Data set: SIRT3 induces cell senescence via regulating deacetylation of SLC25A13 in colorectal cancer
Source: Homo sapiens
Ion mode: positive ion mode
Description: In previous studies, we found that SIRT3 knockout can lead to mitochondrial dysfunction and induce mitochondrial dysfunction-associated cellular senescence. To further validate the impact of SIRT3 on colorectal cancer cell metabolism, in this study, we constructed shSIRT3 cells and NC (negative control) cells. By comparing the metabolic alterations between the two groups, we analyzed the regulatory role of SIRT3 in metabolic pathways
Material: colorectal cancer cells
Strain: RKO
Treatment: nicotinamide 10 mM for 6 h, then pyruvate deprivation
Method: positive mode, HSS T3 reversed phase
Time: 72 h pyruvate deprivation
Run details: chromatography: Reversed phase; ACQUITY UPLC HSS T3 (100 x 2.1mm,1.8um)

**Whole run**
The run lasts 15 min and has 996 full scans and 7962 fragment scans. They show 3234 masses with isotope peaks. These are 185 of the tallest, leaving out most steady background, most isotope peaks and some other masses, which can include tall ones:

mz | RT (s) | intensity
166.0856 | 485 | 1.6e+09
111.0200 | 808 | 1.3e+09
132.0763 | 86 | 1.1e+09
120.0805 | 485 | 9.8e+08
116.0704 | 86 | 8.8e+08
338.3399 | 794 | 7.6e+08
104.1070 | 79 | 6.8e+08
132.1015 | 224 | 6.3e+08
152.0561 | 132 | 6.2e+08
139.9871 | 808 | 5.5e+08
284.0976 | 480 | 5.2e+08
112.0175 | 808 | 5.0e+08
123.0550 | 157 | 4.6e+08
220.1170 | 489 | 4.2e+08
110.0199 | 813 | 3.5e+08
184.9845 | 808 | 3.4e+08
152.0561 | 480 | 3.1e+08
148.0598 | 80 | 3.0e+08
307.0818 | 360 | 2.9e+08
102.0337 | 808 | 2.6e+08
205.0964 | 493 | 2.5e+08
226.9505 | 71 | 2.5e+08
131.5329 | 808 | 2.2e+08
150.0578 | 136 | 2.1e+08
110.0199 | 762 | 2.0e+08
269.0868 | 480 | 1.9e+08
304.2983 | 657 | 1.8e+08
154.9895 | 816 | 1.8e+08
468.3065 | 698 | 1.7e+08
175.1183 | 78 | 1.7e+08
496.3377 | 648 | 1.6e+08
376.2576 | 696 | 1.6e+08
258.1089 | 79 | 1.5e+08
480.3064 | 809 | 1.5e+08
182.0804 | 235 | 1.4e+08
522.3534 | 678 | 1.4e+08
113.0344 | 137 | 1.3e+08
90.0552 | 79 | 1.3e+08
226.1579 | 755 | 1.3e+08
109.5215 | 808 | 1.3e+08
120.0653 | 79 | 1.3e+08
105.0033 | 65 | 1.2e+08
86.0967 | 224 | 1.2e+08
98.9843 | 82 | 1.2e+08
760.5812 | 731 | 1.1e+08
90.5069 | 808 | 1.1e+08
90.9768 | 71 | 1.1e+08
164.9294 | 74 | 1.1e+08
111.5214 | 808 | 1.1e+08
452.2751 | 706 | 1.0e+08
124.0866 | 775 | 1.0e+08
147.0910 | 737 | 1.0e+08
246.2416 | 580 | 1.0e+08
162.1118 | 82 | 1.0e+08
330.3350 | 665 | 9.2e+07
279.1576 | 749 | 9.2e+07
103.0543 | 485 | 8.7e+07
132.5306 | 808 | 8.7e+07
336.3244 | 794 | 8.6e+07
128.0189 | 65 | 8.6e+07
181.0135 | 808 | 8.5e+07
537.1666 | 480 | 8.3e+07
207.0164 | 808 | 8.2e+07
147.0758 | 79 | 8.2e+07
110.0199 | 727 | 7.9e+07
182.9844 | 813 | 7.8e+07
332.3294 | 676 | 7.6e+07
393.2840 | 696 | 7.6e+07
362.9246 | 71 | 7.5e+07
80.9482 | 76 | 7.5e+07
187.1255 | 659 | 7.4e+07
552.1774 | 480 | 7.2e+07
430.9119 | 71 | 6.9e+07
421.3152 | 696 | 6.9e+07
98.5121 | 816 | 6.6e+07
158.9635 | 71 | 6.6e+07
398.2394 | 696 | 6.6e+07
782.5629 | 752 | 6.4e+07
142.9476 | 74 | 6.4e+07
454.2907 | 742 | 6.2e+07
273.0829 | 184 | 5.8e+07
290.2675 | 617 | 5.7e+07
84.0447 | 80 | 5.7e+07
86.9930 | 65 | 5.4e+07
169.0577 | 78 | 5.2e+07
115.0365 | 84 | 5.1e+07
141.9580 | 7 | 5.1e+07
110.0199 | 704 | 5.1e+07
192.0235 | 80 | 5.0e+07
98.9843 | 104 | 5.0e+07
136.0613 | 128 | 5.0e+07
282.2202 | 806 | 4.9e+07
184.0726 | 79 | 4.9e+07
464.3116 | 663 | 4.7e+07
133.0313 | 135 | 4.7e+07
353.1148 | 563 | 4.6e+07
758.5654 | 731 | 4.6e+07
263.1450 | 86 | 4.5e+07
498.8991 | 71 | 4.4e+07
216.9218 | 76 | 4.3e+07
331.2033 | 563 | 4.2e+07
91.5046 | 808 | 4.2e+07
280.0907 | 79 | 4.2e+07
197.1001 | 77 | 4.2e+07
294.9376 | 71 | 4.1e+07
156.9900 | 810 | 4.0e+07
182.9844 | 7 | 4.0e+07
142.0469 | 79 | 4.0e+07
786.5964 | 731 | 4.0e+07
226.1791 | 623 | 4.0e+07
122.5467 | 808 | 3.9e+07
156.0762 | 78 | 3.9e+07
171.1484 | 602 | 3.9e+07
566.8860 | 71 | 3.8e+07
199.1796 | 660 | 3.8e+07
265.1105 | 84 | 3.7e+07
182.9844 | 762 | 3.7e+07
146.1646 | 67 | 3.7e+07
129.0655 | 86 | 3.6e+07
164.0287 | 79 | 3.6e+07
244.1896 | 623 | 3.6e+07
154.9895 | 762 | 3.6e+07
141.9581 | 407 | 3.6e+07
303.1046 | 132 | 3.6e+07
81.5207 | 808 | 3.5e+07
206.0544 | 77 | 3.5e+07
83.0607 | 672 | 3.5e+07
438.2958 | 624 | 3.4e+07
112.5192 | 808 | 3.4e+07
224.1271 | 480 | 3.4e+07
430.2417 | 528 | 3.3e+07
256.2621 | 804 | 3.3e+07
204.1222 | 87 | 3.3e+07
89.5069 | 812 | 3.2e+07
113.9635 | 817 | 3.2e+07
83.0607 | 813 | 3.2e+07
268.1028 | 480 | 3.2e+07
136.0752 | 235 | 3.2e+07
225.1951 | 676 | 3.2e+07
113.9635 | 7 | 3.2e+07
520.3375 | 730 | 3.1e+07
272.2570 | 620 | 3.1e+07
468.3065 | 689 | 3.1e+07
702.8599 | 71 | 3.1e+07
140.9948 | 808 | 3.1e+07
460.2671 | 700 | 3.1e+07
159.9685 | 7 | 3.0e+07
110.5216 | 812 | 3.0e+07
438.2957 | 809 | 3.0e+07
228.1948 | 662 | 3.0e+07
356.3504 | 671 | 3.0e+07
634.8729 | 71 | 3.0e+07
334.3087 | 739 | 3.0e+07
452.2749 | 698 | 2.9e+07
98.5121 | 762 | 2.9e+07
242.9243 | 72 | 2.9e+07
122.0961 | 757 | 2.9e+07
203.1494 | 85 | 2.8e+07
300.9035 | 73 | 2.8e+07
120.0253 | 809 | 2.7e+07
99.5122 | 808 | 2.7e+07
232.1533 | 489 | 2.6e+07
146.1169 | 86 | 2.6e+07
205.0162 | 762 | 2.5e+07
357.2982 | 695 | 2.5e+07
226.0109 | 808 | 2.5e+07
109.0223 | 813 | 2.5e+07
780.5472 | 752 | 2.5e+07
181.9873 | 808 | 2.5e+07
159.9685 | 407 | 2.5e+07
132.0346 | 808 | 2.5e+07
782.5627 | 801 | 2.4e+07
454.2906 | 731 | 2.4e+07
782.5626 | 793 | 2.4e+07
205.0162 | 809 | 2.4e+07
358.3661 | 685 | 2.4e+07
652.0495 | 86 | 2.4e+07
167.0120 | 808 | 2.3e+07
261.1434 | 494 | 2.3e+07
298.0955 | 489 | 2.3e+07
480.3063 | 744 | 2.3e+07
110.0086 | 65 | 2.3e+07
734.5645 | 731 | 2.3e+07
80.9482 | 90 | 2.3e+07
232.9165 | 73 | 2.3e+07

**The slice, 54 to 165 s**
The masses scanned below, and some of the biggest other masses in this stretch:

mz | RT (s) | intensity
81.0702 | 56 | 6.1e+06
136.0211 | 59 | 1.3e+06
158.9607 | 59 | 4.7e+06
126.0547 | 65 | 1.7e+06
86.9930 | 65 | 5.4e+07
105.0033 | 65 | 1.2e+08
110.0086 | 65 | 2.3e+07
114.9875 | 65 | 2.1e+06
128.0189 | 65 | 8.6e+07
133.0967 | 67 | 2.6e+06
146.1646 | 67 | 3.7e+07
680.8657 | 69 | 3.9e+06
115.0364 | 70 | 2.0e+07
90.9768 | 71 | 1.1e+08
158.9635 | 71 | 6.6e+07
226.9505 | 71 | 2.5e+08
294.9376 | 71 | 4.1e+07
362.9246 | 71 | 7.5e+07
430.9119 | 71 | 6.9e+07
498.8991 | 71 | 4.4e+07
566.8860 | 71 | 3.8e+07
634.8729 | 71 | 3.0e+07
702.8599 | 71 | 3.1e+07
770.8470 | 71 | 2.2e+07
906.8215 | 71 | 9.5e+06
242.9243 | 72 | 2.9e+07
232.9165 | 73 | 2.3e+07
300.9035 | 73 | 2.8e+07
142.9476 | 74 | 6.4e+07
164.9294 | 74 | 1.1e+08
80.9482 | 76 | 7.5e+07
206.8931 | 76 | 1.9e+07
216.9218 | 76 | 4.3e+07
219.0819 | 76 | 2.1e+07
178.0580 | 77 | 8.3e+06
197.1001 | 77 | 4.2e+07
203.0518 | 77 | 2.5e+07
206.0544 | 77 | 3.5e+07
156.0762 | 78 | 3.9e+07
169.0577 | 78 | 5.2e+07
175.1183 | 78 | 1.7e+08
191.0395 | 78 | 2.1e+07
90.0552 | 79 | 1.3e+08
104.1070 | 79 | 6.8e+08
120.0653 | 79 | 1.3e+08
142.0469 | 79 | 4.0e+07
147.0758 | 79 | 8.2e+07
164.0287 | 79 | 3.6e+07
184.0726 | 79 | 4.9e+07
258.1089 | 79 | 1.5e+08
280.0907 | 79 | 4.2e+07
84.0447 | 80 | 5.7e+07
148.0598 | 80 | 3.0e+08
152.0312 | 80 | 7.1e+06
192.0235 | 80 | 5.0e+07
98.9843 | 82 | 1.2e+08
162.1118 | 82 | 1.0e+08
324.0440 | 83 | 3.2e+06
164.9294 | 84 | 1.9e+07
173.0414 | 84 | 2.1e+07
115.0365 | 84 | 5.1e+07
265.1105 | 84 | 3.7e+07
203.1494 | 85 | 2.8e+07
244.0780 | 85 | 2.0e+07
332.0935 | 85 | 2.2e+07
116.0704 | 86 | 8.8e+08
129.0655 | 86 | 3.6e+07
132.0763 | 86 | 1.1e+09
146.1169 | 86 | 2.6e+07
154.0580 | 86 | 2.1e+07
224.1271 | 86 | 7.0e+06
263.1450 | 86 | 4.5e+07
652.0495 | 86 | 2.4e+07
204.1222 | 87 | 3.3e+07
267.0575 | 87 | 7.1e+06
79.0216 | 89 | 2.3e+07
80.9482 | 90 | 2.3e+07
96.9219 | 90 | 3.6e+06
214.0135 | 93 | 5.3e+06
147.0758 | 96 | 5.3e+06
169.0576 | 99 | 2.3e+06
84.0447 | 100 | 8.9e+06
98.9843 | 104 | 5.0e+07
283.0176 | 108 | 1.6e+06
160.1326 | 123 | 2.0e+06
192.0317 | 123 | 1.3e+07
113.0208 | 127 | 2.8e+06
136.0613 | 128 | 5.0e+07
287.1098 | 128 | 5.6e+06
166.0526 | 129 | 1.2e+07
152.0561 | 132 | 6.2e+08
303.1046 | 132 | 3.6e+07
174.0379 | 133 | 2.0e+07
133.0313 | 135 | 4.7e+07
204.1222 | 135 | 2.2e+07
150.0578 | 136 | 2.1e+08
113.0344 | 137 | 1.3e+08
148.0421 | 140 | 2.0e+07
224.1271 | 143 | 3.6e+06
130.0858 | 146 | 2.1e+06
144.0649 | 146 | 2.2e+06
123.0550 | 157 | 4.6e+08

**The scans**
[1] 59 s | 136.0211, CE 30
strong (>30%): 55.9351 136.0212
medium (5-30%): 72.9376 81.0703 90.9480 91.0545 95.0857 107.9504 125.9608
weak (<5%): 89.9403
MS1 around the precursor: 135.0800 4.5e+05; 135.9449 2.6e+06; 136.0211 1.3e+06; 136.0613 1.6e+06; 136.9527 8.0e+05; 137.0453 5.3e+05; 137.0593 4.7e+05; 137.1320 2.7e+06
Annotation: Reads as inorganic or metal-containing ion. (p = 0.80) The spectrum may be mixed.

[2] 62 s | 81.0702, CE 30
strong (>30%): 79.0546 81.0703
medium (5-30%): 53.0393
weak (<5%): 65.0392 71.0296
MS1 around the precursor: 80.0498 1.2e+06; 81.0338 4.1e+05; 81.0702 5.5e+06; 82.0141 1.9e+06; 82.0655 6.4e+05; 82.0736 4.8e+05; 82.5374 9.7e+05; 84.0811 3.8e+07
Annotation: Precursor loses C2H4 to 53.0393. Small ions: 79.0546 C6H7+.

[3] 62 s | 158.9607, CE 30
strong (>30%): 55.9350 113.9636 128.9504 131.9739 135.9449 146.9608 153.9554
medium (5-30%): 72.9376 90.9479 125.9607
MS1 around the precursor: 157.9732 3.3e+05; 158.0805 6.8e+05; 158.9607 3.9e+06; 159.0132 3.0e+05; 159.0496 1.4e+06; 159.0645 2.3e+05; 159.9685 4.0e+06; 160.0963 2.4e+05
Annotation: Reads as inorganic or metal-containing ion. (p = 0.80)

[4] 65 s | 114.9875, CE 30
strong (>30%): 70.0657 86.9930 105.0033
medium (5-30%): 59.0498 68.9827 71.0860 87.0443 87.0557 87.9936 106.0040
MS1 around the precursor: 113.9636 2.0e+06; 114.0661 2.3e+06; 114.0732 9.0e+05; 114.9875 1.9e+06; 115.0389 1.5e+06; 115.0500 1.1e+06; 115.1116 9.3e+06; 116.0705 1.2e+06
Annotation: Reads as magnesium adduct ion (MgC2H3O4+). (p = 0.84) The spectrum may be mixed.

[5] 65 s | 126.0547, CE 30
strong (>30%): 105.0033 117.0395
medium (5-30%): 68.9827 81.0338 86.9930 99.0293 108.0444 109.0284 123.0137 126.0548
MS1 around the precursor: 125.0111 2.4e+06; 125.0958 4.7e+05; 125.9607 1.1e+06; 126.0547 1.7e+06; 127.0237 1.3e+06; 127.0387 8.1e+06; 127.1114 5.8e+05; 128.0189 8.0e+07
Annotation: Ion formula probably C6H8NO2+. Some main peaks are unassigned, so the spectrum may be mixed.

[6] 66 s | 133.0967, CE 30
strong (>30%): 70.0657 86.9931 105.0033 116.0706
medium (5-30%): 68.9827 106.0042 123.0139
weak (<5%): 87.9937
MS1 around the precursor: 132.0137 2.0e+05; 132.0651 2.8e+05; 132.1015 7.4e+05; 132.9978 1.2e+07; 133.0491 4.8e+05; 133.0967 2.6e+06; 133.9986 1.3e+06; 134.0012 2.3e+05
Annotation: Composition C5H13N2O2+; not identified further. Some main peaks are unassigned, so the spectrum may be mixed. The spectrum may be mixed.

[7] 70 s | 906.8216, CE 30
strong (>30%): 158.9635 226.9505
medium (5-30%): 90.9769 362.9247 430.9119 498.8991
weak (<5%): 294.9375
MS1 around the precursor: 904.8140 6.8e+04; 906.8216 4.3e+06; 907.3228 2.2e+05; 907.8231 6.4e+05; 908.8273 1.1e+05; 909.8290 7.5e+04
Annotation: Reads as salt cluster ion. (p = 0.90)

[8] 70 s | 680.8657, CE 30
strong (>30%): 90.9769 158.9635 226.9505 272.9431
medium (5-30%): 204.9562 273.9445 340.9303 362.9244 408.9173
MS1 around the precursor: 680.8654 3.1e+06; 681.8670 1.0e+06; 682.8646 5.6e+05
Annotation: Reads as inorganic or metal-containing ion. (p = 0.80)

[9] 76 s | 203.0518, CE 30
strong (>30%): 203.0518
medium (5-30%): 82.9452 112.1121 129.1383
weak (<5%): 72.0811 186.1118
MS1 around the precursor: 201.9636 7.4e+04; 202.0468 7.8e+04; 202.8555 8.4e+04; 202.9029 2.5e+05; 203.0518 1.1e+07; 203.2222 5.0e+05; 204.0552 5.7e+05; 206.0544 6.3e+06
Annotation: No annotation.

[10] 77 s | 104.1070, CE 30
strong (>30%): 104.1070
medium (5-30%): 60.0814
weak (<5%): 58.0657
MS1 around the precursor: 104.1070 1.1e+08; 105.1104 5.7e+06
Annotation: [M]+ of C5H14NO; best candidate, uncertain: Choline, C[N+](C)(C)CCO. (p = 0.69). Likely class: Organonitrogen compounds.
Peaks: m/z 58.0657 C3H8N+ (loss of C2H6O) | m/z 60.0814 C3H10N+ (loss of C2H4O) | m/z 104.1070 precursor
Chance of each structure for C5H14NO [M]+: Choline, C[N+](C)(C)CCO (69%) | none of these (31%)

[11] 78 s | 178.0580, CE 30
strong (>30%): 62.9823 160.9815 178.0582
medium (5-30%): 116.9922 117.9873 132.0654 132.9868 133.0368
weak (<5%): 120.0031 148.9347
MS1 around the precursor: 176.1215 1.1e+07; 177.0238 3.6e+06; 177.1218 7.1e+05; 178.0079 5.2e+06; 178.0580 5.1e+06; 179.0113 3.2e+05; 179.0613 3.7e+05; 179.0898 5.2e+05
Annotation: Composition C6H9N3NaO2+; not identified further. Some main peaks are unassigned, so the spectrum may be mixed. The spectrum may be mixed.

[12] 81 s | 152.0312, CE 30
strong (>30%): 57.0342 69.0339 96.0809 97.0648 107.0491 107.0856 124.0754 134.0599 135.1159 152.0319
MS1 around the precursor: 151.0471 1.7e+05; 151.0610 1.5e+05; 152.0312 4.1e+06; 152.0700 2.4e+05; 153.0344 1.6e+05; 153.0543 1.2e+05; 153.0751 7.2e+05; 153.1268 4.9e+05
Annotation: Composition C5H7NNaO3+; not identified further. Another ion of the same compound would help confirm this. Some main peaks are unassigned, so the spectrum may be mixed.

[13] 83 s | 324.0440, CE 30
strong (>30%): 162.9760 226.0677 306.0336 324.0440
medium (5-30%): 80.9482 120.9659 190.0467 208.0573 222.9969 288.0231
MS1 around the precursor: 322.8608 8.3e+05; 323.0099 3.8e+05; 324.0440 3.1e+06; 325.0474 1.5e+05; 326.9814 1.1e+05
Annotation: Composition C8H16NNaO9P+; not identified further. (p = 1.00). Likely class: Organooxygen compounds.
Peaks: m/z 162.9760 C2H5NaO5P+ (loss of C6H11NO4) | m/z 190.0467 C3H13NO6P+ (loss of C5H3NaO3) | m/z 222.9969 C4H9NaO7P+ (loss of C4H7NO2) | m/z 226.0677 C8H13NNaO5+ (loss of H3PO4) | m/z 324.0440 precursor

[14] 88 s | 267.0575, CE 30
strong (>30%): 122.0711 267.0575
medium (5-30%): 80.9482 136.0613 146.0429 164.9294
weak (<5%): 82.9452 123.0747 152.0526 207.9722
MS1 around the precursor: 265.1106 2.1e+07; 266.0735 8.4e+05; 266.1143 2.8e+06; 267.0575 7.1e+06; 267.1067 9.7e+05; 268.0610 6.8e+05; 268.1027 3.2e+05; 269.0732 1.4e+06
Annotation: Unassigned.

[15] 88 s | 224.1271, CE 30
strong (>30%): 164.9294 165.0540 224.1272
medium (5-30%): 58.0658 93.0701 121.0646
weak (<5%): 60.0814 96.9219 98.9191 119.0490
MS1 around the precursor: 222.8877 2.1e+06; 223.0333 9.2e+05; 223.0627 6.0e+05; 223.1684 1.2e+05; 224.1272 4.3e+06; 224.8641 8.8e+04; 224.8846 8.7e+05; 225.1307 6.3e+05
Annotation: Composition C12H18NO3+; not identified further. A better scan would help confirm this. (p = 0.98).
Peaks: m/z 58.0658 C3H8N+ (loss of C9H10O3) | m/z 60.0814 C3H10N+ (loss of C9H8O3) | m/z 93.0701 C7H9+ (loss of C5H9NO3) | m/z 119.0490 C8H7O+ (loss of C4H11NO2) | m/z 121.0646 C8H9O+ (loss of C4H9NO2) | m/z 165.0540 C9H9O3+ (loss of C3H9N) | m/z 224.1272 precursor
Chance of each structure for C12H18NO3 [M]+: tyrosine betaine, C[N+](C)(C)C(Cc1ccc(O)cc1)C(=O)O (9%) | C[N+](C)(C)CC(OC(=O)O)c1ccccc1 (in silico) (4%) | none of these (87%)

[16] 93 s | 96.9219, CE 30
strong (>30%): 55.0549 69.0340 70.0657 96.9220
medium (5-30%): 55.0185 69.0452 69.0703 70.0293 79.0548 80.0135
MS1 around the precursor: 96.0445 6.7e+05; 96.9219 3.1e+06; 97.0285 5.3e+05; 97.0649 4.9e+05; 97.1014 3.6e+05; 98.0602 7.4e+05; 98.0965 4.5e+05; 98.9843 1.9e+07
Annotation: No annotation.

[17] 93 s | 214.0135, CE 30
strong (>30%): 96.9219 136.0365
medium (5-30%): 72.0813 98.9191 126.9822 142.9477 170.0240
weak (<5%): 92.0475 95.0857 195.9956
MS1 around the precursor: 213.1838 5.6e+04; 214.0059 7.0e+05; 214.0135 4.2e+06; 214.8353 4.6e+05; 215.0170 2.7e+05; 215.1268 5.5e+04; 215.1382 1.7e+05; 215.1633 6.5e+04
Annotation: Precursor loses CO2 to 170.0240.

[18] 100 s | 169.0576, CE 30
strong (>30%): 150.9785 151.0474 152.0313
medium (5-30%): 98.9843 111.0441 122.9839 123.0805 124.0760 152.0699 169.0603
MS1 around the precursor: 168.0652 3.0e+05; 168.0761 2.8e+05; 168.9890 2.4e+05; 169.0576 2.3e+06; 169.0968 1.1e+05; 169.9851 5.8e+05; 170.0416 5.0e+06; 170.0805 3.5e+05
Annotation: [M+Na]+ of C5H10N2O3; best candidate, uncertain: Glutamine, NC(=O)CCC(N)C(=O)O. (p = 0.52). Likely class: Carboxylic acids and derivatives.
Peaks: m/z 151.0474 C5H8N2NaO2+ (loss of H2O) | m/z 152.0313 C5H7NNaO3+ (loss of NH3)
Chance of each structure for C5H10N2O3 [M+Na]+: Glutamine, NC(=O)CCC(N)C(=O)O (52%) | Isoglutamine, NC(=O)C(N)CCC(=O)O (5%) | 4-amino-4-formamidobutanoic acid, NC(CCC(=O)O)NC=O (4%) | none of these (39%)

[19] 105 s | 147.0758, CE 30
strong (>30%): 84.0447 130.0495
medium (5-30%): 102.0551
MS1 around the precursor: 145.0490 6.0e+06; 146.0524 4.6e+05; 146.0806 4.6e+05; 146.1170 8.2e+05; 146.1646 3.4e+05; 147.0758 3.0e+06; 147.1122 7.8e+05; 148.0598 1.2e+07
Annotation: Appears at about the same time as scan 18, and together they fit one molecule, C5H10N2O3, as [M+Na]+ there and [M+H]+ here. [M+H]+ of Glutamine (C5H10N2O3); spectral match. N=C(O)CCC(N)C(=O)O.
Peaks: m/z 84.0447 C4H6NO+ (loss of CH5NO2) | m/z 102.0551 C4H8NO2+ (loss of CH3NO) | m/z 130.0495 C5H8NO3+ (loss of NH3)

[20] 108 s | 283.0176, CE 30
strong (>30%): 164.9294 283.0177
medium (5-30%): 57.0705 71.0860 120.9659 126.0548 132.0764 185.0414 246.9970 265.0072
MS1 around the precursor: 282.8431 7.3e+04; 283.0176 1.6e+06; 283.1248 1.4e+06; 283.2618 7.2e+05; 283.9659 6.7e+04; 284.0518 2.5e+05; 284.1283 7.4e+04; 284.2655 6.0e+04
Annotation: Ion formula probably C6H13NaO9P+. The spectrum may be mixed.

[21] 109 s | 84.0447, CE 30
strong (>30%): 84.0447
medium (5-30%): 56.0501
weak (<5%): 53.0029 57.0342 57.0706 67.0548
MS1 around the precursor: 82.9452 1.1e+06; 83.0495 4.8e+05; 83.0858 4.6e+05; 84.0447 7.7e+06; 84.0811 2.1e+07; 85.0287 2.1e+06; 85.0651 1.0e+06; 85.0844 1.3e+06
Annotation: Ion C4H6NO+, likely [M+H]+ of C4H5NO; structure open. (p = 0.75) The spectrum may be mixed.
Peaks: m/z 53.0029 C3HO+ (loss of CH5N) | m/z 56.0501 C3H6N+ (loss of CO) | m/z 57.0342 C3H5O+ (loss of HCN) | m/z 84.0447 precursor

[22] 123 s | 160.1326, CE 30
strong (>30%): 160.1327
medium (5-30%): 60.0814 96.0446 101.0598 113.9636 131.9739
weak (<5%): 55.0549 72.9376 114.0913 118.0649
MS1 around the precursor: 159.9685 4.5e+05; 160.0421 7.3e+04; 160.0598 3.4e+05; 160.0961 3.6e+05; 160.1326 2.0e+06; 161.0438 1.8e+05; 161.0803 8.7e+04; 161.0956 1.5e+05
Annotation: Composition C8H18NO2+; not identified further.

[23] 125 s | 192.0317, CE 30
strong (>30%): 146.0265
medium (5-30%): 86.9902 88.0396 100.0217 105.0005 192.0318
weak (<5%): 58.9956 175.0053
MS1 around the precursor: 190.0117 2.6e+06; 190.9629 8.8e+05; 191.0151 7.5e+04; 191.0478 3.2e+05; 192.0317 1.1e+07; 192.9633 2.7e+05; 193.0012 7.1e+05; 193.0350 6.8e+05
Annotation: [M+H]+ of C6H9NO4S; best candidate, uncertain: 2-methyl-1,3-thiazolidine-2,4-dicarboxylic acid, CC1(C(=O)O)NC(C(=O)O)CS1. (p = 0.50). Likely class: Carboxylic acids and derivatives.
Peaks: m/z 58.9956 C2H3S+ (loss of C4H7NO4) | m/z 86.9902 C3H3OS+ (loss of C3H7NO3) | m/z 88.0396 C3H6NO2+ (loss of C3H4O2S) | m/z 100.0217 C4H6NS+ (loss of C2H4O4) | m/z 105.0005 C3H5O2S+ (loss of C3H5NO2) | m/z 146.0265 C5H8NO2S+ (loss of CH2O2) | m/z 175.0053 C6H7O4S+ (loss of NH3) | m/z 192.0318 precursor
Chance of each structure for C6H9NO4S [M+H]+: 2-methyl-1,3-thiazolidine-2,4-dicarboxylic acid, CC1(C(=O)O)NC(C(=O)O)CS1 (50%) | 2-(carboxymethyl)-1,3-thiazolidine-4-carboxylic acid, O=C(O)CC1NC(C(=O)O)CS1 (8%) | 2-methyl-1,3-thiazolidine-2,5-dicarboxylic acid, CC1(C(=O)O)NCC(C(=O)O)S1 (5%) | thiomorpholine-3,5-dicarboxylic acid, O=C(O)C1CSCC(C(=O)O)N1 (4%) | none of these (33%)

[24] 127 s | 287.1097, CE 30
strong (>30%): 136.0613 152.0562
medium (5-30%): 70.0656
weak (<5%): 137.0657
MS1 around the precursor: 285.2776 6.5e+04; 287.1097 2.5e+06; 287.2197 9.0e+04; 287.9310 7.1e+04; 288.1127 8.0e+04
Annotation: Small ions: 136.0613 C5H6N5+, 70.0656 C4H8N+.

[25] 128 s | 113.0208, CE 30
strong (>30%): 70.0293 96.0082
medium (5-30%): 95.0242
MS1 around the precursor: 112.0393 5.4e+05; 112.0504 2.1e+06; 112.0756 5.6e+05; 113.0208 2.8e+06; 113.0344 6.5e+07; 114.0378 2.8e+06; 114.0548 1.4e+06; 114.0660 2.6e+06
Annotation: Ion formula probably C3H6NaO3+. The spectrum may be mixed.

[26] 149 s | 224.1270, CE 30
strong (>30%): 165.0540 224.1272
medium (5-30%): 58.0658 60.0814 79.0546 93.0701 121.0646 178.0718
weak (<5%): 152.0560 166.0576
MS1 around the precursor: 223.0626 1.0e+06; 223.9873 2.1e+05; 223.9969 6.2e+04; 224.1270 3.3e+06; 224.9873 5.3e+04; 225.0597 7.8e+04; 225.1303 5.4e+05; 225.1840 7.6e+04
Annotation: Composition C12H18NO3+; not identified further. (p = 1.00).
Peaks: m/z 58.0658 C3H8N+ (loss of C9H10O3) | m/z 60.0814 C3H10N+ (loss of C9H8O3) | m/z 79.0546 C6H7+ (loss of C6H11NO3) | m/z 93.0701 C7H9+ (loss of C5H9NO3) | m/z 121.0646 C8H9O+ (loss of C4H9NO2) | m/z 165.0540 C9H9O3+ (loss of C3H9N) | m/z 224.1272 precursor

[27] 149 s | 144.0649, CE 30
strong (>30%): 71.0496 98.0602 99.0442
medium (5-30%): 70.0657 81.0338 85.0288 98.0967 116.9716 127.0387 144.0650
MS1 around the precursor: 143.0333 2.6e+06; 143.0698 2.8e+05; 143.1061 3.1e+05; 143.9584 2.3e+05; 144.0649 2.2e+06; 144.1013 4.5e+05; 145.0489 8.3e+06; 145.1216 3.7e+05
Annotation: Composition C6H10NO3+; not identified further. (p = 1.00).
Peaks: m/z 71.0496 C4H7O+ (loss of C2H3NO2) | m/z 81.0338 C5H5O+ (loss of CH5NO2) | m/z 85.0288 C4H5O2+ (loss of C2H5NO) | m/z 99.0442 C5H7O2+ (loss of CH3NO) | m/z 127.0387 C6H7O3+ (loss of NH3) | m/z 144.0650 precursor

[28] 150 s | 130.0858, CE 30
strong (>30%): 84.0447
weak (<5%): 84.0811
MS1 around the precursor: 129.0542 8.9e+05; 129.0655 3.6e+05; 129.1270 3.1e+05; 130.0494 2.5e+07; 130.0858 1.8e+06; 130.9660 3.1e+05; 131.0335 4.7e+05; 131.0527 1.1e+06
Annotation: Ion C6H12NO2+, likely [M+H]+ of C6H11NO2; structure open. (p = 0.92). Likely class: Carboxylic acids and derivatives.
Peaks: m/z 84.0447 C4H6NO+ (loss of C2H6O) | m/z 84.0811 C5H10N+ (loss of CH2O2)
Chance of each structure for C6H11NO2 [M+H]+: Pipecolic acid, O=C(O)C1CCCCN1 (22%) | none of these (78%)

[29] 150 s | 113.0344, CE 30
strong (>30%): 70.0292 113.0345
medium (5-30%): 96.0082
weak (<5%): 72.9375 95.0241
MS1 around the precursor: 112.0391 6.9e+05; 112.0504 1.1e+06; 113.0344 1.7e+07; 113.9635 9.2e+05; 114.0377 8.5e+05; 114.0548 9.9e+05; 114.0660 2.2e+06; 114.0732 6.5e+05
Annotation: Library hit: Uracil; C4H4N2O2; [M+H]+; O=c1cc[nH]c(=O)[nH]1.
Peaks: m/z 70.0292 C3H4NO+ (loss of HNCO) | m/z 95.0241 C4H3N2O+ (loss of H2O) | m/z 96.0082 C4H2NO2+ (loss of NH3) | m/z 113.0345 precursor

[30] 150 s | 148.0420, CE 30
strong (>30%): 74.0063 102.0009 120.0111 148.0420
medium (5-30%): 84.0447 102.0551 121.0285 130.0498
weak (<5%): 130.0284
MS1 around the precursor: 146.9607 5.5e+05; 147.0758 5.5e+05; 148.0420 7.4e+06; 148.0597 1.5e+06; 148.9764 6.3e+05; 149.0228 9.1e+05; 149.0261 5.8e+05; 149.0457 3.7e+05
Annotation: Composition C5H10NO2S+; not identified further. (p = 0.94). Likely class: Carboxylic acids and derivatives.
Peaks: m/z 74.0063 C2H4NS+ (loss of C3H6O2) | m/z 84.0447 C4H6NO+ (loss of CH4OS) | m/z 102.0009 C3H4NOS+ (loss of C2H6O) | m/z 102.0551 C4H8NO2+ (loss of CH2S) | m/z 120.0111 C3H6NO2S+ (loss of C2H4) | m/z 148.0420 precursor

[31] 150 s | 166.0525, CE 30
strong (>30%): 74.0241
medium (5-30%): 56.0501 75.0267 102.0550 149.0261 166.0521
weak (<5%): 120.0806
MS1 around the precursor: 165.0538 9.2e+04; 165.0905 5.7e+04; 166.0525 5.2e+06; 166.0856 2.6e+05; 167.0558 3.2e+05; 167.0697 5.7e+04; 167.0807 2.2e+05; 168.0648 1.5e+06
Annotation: [M+H]+ of Methionine sulfoxide (C5H11NO3S); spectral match. C(CC(N)C(=O)O)S(C)=O. (Carboxylic acids and derivatives).
Peaks: m/z 56.0501 C3H6N+ (loss of C2H6O3S) | m/z 74.0241 C2H4NO2+ (loss of C3H8OS) | m/z 102.0550 C4H8NO2+ (loss of CH4OS) | m/z 149.0261 C5H9O3S+ (loss of NH3) | m/z 166.0521 precursor

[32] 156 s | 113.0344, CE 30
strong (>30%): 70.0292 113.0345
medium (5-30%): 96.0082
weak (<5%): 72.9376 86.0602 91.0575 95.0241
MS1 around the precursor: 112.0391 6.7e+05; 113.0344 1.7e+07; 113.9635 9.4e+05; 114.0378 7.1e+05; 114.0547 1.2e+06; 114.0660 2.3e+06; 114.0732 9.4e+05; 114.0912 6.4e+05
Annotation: Putatively Uracil (C4H4N2O2, [M+H]+): O=c1cc[nH]c(=O)[nH]1.
Peaks: m/z 70.0292 C3H4NO+ (loss of HNCO) | m/z 95.0241 C4H3N2O+ (loss of H2O) | m/z 96.0082 C4H2NO2+ (loss of NH3) | m/z 113.0345 precursor

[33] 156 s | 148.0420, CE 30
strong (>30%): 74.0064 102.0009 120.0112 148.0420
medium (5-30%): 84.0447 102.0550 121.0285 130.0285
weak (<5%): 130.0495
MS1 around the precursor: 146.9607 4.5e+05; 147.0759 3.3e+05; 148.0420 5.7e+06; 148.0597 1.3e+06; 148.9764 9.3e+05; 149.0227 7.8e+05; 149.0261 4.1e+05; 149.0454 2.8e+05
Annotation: Composition C5H10NO2S+; not identified further. (p = 0.94).
Peaks: m/z 74.0064 C2H4NS+ (loss of C3H6O2) | m/z 84.0447 C4H6NO+ (loss of CH4OS) | m/z 102.0009 C3H4NOS+ (loss of C2H6O) | m/z 102.0550 C4H8NO2+ (loss of CH2S) | m/z 120.0112 C3H6NO2S+ (loss of C2H4) | m/z 148.0420 precursor

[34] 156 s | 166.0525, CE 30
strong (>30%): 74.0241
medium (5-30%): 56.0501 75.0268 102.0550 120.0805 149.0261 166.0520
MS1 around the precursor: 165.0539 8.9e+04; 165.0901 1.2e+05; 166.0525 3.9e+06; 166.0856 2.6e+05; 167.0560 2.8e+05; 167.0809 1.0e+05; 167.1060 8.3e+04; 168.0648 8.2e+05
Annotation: [M+H]+ of Methionine sulfoxide (C5H11NO3S); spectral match. O=S(C)CCC(N)C(=O)O. (Carboxylic acids and derivatives).
Peaks: m/z 56.0501 C3H6N+ (loss of C2H6O3S) | m/z 74.0241 C2H4NO2+ (loss of C3H8OS) | m/z 102.0550 C4H8NO2+ (loss of CH4OS) | m/z 149.0261 C5H9O3S+ (loss of NH3) | m/z 166.0520 precursor

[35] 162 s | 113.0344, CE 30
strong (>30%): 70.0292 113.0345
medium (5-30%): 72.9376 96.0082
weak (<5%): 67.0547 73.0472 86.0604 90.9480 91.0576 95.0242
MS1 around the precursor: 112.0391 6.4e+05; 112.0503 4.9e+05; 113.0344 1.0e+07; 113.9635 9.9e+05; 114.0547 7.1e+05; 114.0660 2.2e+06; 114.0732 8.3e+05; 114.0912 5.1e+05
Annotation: Neutral formula C4H4N2O2 ([M+H]+); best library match Uracil, SMILES [nH]1ccc(=O)[nH]c1=O. Belongs to Diazines.
Peaks: m/z 70.0292 C3H4NO+ (loss of HNCO) | m/z 95.0242 C4H3N2O+ (loss of H2O) | m/z 96.0082 C4H2NO2+ (loss of NH3) | m/z 113.0345 precursor

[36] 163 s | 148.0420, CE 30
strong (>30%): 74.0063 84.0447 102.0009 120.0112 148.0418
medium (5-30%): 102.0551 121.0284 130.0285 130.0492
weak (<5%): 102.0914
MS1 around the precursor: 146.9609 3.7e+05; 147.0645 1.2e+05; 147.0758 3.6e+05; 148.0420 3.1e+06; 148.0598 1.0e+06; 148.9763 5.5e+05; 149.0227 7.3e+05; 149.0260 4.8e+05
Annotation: Composition C5H10NO2S+; not identified further. (p = 0.94). Likely class: Carboxylic acids and derivatives.
Peaks: m/z 74.0063 C2H4NS+ (loss of C3H6O2) | m/z 84.0447 C4H6NO+ (loss of CH4OS) | m/z 102.0009 C3H4NOS+ (loss of C2H6O) | m/z 102.0551 C4H8NO2+ (loss of CH2S) | m/z 120.0112 C3H6NO2S+ (loss of C2H4) | m/z 148.0418 precursor

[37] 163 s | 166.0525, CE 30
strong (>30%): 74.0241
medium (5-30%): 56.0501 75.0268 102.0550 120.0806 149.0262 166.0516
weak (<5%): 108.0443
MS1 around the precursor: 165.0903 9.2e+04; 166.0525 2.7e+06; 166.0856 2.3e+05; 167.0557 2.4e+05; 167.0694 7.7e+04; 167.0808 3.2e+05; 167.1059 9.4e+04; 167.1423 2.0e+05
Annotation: [M+H]+, C5H11NO3S, CS(=O)CCC(N)C(=O)O, Methionine sulfoxide [level 2] No standard was run, so an isomer is possible.
Peaks: m/z 56.0501 C3H6N+ (loss of C2H6O3S) | m/z 74.0241 C2H4NO2+ (loss of C3H8OS) | m/z 102.0550 C4H8NO2+ (loss of CH4OS) | m/z 149.0262 C5H9O3S+ (loss of NH3) | m/z 166.0516 precursor

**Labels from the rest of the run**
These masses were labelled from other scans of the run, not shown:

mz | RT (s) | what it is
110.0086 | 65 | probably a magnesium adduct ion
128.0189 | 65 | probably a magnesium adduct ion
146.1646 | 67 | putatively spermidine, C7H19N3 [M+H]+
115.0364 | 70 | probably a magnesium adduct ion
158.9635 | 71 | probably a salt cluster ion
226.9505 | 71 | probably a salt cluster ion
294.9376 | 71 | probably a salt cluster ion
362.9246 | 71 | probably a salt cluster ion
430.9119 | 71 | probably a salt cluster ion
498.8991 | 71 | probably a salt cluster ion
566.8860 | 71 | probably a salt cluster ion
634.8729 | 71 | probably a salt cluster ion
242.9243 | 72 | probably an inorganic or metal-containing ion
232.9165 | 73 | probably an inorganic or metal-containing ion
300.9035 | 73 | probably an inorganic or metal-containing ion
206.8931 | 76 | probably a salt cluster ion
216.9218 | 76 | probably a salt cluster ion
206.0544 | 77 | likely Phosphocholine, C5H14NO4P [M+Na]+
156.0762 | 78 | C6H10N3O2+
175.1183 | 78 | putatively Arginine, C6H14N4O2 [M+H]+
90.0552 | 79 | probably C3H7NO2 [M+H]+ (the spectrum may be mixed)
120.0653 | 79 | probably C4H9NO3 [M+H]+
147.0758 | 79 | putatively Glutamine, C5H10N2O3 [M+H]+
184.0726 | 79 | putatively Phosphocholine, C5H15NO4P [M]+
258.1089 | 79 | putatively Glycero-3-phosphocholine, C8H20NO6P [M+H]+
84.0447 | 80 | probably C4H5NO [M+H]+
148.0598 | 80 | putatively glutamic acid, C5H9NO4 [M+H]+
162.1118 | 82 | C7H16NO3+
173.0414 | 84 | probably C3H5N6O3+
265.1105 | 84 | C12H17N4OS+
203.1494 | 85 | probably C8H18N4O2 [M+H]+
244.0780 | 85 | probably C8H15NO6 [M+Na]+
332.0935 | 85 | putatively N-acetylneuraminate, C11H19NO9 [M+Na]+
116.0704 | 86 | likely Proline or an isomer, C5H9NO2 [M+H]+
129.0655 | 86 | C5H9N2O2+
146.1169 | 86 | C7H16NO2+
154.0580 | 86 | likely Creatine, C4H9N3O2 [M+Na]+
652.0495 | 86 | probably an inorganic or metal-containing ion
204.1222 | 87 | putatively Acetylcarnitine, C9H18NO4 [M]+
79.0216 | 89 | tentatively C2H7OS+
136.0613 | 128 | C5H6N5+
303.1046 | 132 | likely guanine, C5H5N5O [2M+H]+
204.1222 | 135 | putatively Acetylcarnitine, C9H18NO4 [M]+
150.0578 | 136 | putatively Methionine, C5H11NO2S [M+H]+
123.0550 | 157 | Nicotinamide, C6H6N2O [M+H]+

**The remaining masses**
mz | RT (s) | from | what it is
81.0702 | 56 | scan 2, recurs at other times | unknown (perhaps background, or a peak's tail)
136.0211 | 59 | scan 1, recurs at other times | probably an inorganic or metal-containing ion (perhaps background, or a peak's tail)
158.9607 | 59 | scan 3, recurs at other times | probably an inorganic or metal-containing ion (perhaps background, or a peak's tail)
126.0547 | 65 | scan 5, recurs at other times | tentatively C6H8NO2+ (the spectrum may be mixed) (perhaps background, or a peak's tail)
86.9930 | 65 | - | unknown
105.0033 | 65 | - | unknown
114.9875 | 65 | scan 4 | probably a magnesium adduct ion
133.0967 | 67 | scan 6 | probably C5H13N2O2+ (the spectrum may be mixed)
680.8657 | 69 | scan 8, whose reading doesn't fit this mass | unknown
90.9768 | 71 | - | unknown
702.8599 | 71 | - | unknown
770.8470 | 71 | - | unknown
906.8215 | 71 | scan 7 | probably a salt cluster ion
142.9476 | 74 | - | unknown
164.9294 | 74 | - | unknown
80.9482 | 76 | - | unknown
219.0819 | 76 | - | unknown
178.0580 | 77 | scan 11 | probably C6H9N3NaO2+ (the spectrum may be mixed)
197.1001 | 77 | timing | probably [M+Na]+ of the molecule that gives 175.1183 (putatively Arginine)
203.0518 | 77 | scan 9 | unknown
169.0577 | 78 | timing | probably [M+Na]+ of the molecule that gives 147.0758 (putatively Glutamine)
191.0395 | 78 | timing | probably [M+2Na-H]+ of the molecule that gives 147.0758 (putatively Glutamine)
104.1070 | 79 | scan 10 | tentatively Choline, C5H14NO [M]+
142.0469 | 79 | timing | probably [M+Na]+ of the molecule that gives 120.0653 (C4H9NO3)
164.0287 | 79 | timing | probably [M+2Na-H]+ of the molecule that gives 120.0653 (C4H9NO3)
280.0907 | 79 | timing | probably [M+Na]+ of the molecule that gives 258.1089 (putatively Glycero-3-phosphocholine)
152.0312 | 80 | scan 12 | probably C5H7NNaO3+ (the spectrum may be mixed)
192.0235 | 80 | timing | probably [M+2Na-H]+ of the molecule that gives 148.0598 (putatively glutamic acid)
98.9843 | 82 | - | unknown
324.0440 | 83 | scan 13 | C8H16NNaO9P+
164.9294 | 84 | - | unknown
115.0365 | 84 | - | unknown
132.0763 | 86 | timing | probably [M+H]+ of the molecule that gives 154.0580 (likely Creatine)
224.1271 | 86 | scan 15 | probably C12H18NO3+
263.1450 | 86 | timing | probably [2M+H]+ of the molecule that gives 154.0580 (likely Creatine)
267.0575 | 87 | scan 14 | unknown
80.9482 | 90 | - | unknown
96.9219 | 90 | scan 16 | unknown
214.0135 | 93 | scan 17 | unknown
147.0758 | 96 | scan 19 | putatively Glutamine, C5H10N2O3 [M+H]+
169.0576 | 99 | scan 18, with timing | probably [M+Na]+ of the molecule that gives 147.0758 (putatively Glutamine)
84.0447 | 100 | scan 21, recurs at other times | probably C4H5NO [M+H]+ (the spectrum may be mixed) (perhaps background, or a peak's tail)
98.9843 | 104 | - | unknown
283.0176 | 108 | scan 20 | tentatively C6H13NaO9P+ (the spectrum may be mixed)
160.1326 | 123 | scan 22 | probably C8H18NO2+
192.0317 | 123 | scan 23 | tentatively 2-methyl-1,3-thiazolidine-2,4-dicarboxylic acid, C6H9NO4S [M+H]+
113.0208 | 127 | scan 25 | tentatively C3H6NaO3+ (the spectrum may be mixed)
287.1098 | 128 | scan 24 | unknown
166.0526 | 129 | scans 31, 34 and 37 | putatively Methionine sulfoxide, C5H11NO3S [M+H]+
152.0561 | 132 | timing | probably [M+H]+ of the molecule that gives 303.1046 (likely guanine)
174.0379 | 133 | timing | probably [M+Na]+ of the molecule that gives 303.1046 (likely guanine)
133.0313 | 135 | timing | probably [M+H-NH3]+ of the molecule that gives 150.0578 (putatively Methionine)
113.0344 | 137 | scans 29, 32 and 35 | putatively Uracil, C4H4N2O2 [M+H]+
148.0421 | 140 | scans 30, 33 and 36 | C5H10NO2S+
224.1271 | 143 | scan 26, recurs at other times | C12H18NO3+ (perhaps background, or a peak's tail)
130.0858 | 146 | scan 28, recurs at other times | probably C6H11NO2 [M+H]+ (perhaps background, or a peak's tail)
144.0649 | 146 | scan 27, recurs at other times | C6H10NO3+ (perhaps background, or a peak's tail)

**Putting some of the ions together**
- At 78 s, 2 masses probably come from one molecule, putatively Arginine (C6H14N4O2): 175.1183 [M+H]+ and 197.1001 [M+Na]+.
- At 79 s, 3 masses probably come from one molecule, putatively Glutamine (C5H10N2O3): 147.0758 [M+H]+, 169.0577 [M+Na]+ and 191.0395 [M+2Na-H]+.
- At 79 s, 3 masses probably come from one molecule, C4H9NO3: 120.0653 [M+H]+, 142.0469 [M+Na]+ and 164.0287 [M+2Na-H]+.
- At 79 s, 2 masses probably come from one molecule, putatively Glycero-3-phosphocholine (C8H20NO6P): 258.1089 [M+H]+ and 280.0907 [M+Na]+.
- At 80 s, 2 masses probably come from one molecule, putatively glutamic acid (C5H9NO4): 148.0598 [M+H]+ and 192.0235 [M+2Na-H]+.
- At 86 s, 3 masses probably come from one molecule, likely Creatine (C4H9N3O2): 154.0580 [M+Na]+, 132.0763 [M+H]+ and 263.1450 [2M+H]+.
- At 96 s, 2 masses probably come from one molecule, putatively Glutamine (C5H10N2O3): 147.0758 [M+H]+ and 169.0576 [M+Na]+.
- At 132 s, 3 masses probably come from one molecule, likely guanine (C5H5N5O): 303.1046 [2M+H]+, 152.0561 [M+H]+ and 174.0379 [M+Na]+.
- At 136 s, 2 masses probably come from one molecule, putatively Methionine (C5H11NO2S): 150.0578 [M+H]+ and 133.0313 [M+H-NH3]+.